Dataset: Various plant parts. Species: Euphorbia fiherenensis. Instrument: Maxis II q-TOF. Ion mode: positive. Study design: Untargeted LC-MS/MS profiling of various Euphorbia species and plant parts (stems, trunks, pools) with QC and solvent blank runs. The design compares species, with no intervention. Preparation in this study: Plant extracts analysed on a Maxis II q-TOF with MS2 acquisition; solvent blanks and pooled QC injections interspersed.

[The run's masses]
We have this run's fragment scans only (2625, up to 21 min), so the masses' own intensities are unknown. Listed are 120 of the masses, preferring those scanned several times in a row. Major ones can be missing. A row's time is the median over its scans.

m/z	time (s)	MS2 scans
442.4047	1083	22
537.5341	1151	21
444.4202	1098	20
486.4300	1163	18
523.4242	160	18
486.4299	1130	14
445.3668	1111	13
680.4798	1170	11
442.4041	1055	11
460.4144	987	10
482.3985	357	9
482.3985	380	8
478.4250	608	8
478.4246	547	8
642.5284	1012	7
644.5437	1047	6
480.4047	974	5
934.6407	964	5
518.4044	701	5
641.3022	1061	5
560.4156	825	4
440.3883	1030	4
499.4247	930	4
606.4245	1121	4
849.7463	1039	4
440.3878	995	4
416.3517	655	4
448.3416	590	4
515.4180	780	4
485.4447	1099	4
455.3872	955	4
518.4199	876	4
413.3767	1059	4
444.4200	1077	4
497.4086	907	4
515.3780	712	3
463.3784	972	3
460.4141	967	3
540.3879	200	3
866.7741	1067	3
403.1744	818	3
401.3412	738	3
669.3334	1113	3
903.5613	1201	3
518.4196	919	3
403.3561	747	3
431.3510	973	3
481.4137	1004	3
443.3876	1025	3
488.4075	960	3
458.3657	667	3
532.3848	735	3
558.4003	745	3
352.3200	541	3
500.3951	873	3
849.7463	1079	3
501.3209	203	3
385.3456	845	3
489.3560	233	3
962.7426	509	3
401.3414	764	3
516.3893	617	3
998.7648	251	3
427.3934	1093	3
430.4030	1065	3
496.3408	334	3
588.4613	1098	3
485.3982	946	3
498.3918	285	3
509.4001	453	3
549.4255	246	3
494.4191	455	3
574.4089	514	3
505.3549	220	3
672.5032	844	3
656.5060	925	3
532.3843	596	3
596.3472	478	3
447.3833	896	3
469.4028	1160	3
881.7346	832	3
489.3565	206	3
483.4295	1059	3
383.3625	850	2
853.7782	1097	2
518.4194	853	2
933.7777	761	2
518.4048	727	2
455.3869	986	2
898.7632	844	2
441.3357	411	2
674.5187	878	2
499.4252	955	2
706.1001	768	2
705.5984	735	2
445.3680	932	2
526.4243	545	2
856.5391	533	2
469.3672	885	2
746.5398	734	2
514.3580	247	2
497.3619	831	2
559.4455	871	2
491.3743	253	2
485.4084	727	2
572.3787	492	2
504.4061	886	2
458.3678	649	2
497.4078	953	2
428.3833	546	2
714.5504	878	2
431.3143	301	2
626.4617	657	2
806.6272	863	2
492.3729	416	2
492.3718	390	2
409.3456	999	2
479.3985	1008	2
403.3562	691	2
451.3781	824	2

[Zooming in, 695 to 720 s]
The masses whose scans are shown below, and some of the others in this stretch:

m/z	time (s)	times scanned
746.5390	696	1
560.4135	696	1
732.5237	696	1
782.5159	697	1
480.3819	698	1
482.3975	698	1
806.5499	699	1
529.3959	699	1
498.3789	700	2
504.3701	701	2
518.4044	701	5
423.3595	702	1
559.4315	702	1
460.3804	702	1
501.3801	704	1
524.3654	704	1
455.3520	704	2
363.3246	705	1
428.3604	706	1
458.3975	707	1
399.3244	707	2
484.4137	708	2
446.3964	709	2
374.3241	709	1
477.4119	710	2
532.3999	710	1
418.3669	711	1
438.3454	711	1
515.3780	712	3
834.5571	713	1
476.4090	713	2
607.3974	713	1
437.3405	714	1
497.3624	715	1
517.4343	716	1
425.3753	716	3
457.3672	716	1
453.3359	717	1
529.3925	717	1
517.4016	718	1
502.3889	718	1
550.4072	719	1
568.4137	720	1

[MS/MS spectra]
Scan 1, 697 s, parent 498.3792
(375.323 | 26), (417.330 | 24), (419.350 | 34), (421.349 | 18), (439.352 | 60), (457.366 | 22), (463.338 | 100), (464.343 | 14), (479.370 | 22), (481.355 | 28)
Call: Precursor loses NH3 to 481.355, H2O + NH3 to 463.338.

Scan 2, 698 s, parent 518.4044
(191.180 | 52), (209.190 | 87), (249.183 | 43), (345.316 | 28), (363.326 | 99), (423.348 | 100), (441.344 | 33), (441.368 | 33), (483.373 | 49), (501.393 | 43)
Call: Not annotated.

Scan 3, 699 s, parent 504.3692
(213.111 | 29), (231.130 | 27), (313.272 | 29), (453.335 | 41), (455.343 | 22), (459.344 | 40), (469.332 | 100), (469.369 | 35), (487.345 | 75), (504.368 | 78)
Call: Tentative composition C30H50NO5+.

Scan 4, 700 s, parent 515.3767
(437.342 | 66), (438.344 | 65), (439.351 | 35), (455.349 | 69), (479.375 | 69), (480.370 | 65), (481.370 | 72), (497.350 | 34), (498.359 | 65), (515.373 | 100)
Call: Tentative composition C32H51O5+. This scan alone may not settle the call.

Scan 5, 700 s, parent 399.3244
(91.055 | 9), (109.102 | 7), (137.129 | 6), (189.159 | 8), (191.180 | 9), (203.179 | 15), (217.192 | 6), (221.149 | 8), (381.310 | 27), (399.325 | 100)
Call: Assigned product ions: 217.192 C16H25+, 109.102 C8H13+, 91.055 C7H7+. Tentative composition C27H43O2+.

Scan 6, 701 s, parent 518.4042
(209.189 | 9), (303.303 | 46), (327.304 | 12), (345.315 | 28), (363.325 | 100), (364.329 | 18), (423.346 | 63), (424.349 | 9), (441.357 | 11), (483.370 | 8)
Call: Tentative composition C28H56NO7+. This scan alone may not settle the call. Some main peaks are unassigned, so the spectrum may be mixed.

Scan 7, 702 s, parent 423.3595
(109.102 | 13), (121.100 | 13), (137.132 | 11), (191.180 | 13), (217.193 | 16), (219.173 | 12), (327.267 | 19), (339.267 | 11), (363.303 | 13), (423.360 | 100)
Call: Tentative composition C30H47O+.

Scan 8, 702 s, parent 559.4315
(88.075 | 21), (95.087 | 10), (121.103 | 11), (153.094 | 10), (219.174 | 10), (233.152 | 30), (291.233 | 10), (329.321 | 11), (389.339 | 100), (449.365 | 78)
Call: Low-mass fragments fit 95.087 C7H11+, 88.075 C4H10NO+.

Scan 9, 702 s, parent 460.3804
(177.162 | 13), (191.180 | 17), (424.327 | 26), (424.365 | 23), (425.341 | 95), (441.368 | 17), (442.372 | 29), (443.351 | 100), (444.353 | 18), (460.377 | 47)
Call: Likely formula C29H46O3 ([M+NH4]+, ion C29H50NO3+). This scan alone may not settle the call.

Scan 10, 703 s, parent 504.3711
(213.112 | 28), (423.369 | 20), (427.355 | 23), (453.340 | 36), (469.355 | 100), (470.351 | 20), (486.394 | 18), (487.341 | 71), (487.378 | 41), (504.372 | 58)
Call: Tentative composition C30H50NO5+. This scan alone may not settle the call.

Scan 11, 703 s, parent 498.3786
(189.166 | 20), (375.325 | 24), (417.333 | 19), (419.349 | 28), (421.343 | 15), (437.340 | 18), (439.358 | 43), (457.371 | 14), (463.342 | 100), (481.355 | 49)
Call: Precursor loses NH3 to 481.355, H2O + NH3 to 463.342.

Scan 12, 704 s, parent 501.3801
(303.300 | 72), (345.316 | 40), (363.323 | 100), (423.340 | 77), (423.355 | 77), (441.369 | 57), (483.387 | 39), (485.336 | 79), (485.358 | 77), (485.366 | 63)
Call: Not annotated.

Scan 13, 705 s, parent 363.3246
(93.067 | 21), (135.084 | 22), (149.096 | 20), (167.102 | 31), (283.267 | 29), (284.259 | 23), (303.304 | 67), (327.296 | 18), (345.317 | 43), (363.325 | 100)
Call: Tentative composition C24H43O2+.

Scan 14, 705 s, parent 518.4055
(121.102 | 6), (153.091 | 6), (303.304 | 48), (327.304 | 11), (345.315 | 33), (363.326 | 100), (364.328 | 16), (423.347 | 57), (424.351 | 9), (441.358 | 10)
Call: Tentative composition C28H56NO7+. This scan alone may not settle the call. Some main peaks are unassigned, so the spectrum may be mixed.

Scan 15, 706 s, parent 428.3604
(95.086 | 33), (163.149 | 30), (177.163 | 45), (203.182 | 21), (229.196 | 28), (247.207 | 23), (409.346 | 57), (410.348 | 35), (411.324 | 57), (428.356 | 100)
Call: Tentative composition C29H47O2+. The selected precursor is its M+1 isotope peak.

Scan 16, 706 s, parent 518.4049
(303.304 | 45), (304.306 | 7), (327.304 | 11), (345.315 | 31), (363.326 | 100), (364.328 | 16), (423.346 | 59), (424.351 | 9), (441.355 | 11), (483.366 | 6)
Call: Ion formula C28H56NO7+; adduct and structure open. This scan alone may not settle the call. Some main peaks are unassigned, so the spectrum may be mixed.

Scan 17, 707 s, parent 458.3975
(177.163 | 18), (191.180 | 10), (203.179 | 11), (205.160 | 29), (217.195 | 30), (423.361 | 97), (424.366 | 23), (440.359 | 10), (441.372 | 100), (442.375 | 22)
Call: Ion formula C30H52NO2+; adduct and structure open.

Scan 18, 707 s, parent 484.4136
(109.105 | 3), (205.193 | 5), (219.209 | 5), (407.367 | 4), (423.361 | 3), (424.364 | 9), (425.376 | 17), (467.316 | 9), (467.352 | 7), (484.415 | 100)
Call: Tentative composition C32H54NO2+. This ion alone may not settle the call.

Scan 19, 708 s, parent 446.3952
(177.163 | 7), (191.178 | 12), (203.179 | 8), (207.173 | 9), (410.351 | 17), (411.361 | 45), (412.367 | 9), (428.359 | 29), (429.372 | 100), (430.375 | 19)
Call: Assigned ions: 429.372 C29H49O2+, 411.361 C29H47O+, 207.173 C14H23O+. Likely formula C29H48O2 ([M+NH4]+, ion C29H52NO2+).

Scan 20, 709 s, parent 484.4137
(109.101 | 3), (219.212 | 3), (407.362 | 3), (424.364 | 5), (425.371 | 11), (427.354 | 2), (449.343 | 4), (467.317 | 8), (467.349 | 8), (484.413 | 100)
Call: Tentative composition C32H54NO2+. This ion alone may not settle the call.

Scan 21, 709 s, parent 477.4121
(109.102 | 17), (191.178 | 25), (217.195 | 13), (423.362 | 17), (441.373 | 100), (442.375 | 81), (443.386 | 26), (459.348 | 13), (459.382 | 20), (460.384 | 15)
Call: Likely formula C30H50O3 ([M+NH4]+, ion C30H54NO3+). The selected precursor is its M+1 isotope peak.

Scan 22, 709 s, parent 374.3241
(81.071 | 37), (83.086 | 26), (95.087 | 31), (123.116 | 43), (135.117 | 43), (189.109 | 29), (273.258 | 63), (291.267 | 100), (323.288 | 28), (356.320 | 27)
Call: Likely formula C21H40O4 ([M+NH4]+, ion C21H44NO4+). This scan alone may not settle the call.

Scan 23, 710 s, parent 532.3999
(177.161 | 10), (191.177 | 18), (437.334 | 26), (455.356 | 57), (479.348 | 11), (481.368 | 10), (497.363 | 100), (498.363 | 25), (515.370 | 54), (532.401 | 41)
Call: Tentative composition C32H54NO5+.

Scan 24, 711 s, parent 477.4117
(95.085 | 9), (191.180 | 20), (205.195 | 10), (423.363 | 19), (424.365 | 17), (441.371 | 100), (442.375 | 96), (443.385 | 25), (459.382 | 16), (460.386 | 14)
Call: Likely formula C30H50O3 ([M+NH4]+, ion C30H54NO3+). The selected precursor is its M+1 isotope peak.

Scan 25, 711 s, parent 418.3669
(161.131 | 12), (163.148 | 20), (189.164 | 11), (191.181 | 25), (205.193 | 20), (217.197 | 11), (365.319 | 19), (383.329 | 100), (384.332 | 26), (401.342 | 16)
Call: Assigned ions: 401.342 C27H45O2+, 383.329 C27H43O+, 365.319 C27H41+, 217.197 C16H25+, 205.193 C15H25+. Ion formula C27H48NO2+; adduct and structure open.

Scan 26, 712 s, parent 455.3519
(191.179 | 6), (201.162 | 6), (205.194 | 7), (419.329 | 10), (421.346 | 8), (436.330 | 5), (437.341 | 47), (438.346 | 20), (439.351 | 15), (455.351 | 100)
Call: Likely formula C30H46O3 ([M+H]+, ion C30H47O3+).

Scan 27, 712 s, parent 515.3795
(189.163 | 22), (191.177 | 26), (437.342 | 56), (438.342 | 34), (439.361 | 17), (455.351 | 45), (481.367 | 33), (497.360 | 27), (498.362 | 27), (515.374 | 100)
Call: Ion formula C32H51O5+; adduct and structure open. This scan alone may not settle the call.

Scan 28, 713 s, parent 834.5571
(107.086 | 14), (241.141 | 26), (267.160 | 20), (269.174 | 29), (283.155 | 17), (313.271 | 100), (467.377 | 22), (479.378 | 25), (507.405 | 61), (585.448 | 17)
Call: Not annotated.

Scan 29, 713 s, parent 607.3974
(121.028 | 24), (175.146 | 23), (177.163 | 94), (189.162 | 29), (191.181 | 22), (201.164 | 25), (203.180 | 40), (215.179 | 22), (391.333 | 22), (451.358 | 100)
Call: Likely formula C36H56O6 ([M+Na]+, ion C36H56NaO6+). This scan alone may not settle the call.
Candidates for C36H56O6 [M+Na]+, with the chance of each: CCCCCCC=CCCCCCCCC(=O)OC1C(C)=CC23C(=O)C(C=C(CO)C(O)C12O)C1C(CC3C)C1(C)C (0.10); CCCCCCC=CCCCCCCCC(=O)OCC1=CC2C(=O)C3(C=C(C)C(O)C3(O)C1O)C(C)CC1C2C1(C)C (in silico) (0.04); something else (0.86)

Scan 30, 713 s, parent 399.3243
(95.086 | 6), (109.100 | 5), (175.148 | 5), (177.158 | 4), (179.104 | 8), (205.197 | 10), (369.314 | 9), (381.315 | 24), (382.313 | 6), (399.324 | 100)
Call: Fragment formulas: 381.315 C27H41O+, 205.197 C15H25+. Tentative composition C27H43O2+.
Candidates, with the chance of each: Calcitriol, C=C1C(=CC=C2CCCC3(C)C2CCC3C(C)CCCC(C)(C)O)CC(O)CC1O as [M+H-H2O]+ (0.23); Tacalcitol, C=C1C(=CC=C2CCCC3(C)C2CCC3C(C)CCC(O)C(C)C)CC(O)CC1O as [M+H-H2O]+ (0.04); CC1(C)CCC23CCC4(C)C(CCC5C6(C)CCC(=O)C6CCC54C)C2C1OC3 as [M+H]+ (0.04); something else (0.69)

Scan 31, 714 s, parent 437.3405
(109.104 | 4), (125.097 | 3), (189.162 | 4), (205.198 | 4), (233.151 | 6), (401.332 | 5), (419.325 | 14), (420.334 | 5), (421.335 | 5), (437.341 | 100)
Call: Peaks explained: 419.325 C30H43O+, 233.151 C15H21O2+, 125.097 C8H13O+. Tentative composition C30H45O2+.

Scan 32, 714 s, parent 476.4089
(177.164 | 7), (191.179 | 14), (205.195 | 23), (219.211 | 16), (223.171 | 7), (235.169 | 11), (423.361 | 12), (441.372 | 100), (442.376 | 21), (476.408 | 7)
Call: Ion formula C30H54NO3+; adduct and structure open.

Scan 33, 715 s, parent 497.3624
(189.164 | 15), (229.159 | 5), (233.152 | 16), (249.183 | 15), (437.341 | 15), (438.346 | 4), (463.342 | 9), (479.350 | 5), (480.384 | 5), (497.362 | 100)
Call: Peaks explained: 437.341 C30H45O2+, 233.152 C15H21O2+. Ion formula C32H49O4+; adduct and structure open.

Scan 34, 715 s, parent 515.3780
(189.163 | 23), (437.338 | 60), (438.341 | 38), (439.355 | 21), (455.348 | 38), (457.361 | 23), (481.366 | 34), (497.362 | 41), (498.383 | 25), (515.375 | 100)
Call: Tentative composition C32H51O5+. This scan alone may not settle the call.

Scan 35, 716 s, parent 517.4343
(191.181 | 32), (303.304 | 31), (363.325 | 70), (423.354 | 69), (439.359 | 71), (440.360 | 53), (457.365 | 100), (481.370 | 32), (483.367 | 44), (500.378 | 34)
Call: Tentative composition C32H57N2O3+. This ion alone may not settle the call.

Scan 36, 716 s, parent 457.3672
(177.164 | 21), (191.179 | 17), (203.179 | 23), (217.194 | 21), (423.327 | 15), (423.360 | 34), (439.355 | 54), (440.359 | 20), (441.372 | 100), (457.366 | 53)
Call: Assigned product ions: 439.355 C30H47O2+, 217.194 C16H25+. Ion formula C30H49O3+; adduct and structure open.

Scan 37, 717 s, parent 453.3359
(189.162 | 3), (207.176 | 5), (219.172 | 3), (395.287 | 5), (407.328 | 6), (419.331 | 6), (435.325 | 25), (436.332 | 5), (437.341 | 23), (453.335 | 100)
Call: Fragment formulas: 435.325 C30H43O2+, 407.328 C29H43O+. Tentative composition C30H45O3+.

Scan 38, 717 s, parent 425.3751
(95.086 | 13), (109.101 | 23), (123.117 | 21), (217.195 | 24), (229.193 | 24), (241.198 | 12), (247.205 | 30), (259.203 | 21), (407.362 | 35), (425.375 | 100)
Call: Ion formula C30H49O+; adduct and structure open.

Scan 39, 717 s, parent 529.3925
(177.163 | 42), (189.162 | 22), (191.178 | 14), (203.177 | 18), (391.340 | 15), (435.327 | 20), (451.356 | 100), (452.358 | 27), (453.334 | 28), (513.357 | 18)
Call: No confident match or formula.

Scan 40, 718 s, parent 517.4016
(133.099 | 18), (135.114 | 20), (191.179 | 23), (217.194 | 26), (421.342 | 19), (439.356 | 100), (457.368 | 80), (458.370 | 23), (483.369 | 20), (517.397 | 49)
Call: Ranked ion formulas (unconfirmed): C31H53N2O4+ 0.62; C26H53N4O6+ 0.10. Precursor loses C6H6 to 439.356.

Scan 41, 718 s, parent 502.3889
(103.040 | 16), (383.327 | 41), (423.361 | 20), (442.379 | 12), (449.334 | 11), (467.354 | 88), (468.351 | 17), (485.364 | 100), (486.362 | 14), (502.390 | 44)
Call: Ion formula C31H52NO4+; adduct and structure open. This scan alone may not settle the call.

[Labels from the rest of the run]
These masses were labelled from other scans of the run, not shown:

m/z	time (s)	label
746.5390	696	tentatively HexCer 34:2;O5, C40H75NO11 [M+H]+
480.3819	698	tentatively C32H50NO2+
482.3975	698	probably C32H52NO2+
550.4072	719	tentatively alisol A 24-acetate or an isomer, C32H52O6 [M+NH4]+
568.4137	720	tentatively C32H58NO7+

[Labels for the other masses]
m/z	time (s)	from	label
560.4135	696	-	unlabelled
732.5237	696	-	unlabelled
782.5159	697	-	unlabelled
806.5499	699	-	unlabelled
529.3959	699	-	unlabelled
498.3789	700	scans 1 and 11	unlabelled
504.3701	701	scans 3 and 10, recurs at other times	tentatively C30H50NO5+ (perhaps background, or a peak's tail)
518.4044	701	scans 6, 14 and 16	tentatively C28H56NO7+ (the spectrum may be mixed)
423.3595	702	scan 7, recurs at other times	tentatively C30H47O+ (perhaps background, or a peak's tail)
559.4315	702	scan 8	unlabelled
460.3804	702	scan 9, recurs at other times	probably C29H46O3 [M+NH4]+ (perhaps background, or a peak's tail)
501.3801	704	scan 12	unlabelled
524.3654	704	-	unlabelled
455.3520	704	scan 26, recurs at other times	probably C30H46O3 [M+H]+ (perhaps background, or a peak's tail)
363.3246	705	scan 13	tentatively C24H43O2+
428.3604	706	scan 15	perhaps an isotope peak of C29H47O2+
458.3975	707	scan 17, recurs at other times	C30H52NO2+ (perhaps background, or a peak's tail)
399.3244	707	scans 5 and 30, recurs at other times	tentatively C27H43O2+ (perhaps background, or a peak's tail)
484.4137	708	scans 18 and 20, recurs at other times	tentatively C32H54NO2+ (perhaps background, or a peak's tail)
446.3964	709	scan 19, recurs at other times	probably C29H48O2 [M+NH4]+ (perhaps background, or a peak's tail)
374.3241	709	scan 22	probably C21H40O4 [M+NH4]+
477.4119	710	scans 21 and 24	perhaps an isotope peak of C30H54NO3+
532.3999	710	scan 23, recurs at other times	tentatively C32H54NO5+ (perhaps background, or a peak's tail)
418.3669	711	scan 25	C27H48NO2+
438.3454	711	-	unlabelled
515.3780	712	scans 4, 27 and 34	tentatively C32H51O5+
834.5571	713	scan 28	unlabelled
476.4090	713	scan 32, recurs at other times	C30H54NO3+ (perhaps background, or a peak's tail)
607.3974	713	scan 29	probably C36H56O6 [M+Na]+
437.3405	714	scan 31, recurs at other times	tentatively C30H45O2+ (perhaps background, or a peak's tail)
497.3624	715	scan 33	C32H49O4+
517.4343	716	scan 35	tentatively C32H57N2O3+
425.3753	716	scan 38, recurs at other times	C30H49O+ (perhaps background, or a peak's tail)
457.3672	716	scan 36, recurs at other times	C30H49O3+ (perhaps background, or a peak's tail)
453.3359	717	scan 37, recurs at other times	tentatively C30H45O3+ (perhaps background, or a peak's tail)
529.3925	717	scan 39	unlabelled
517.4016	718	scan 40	unlabelled
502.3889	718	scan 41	probably C31H52NO4+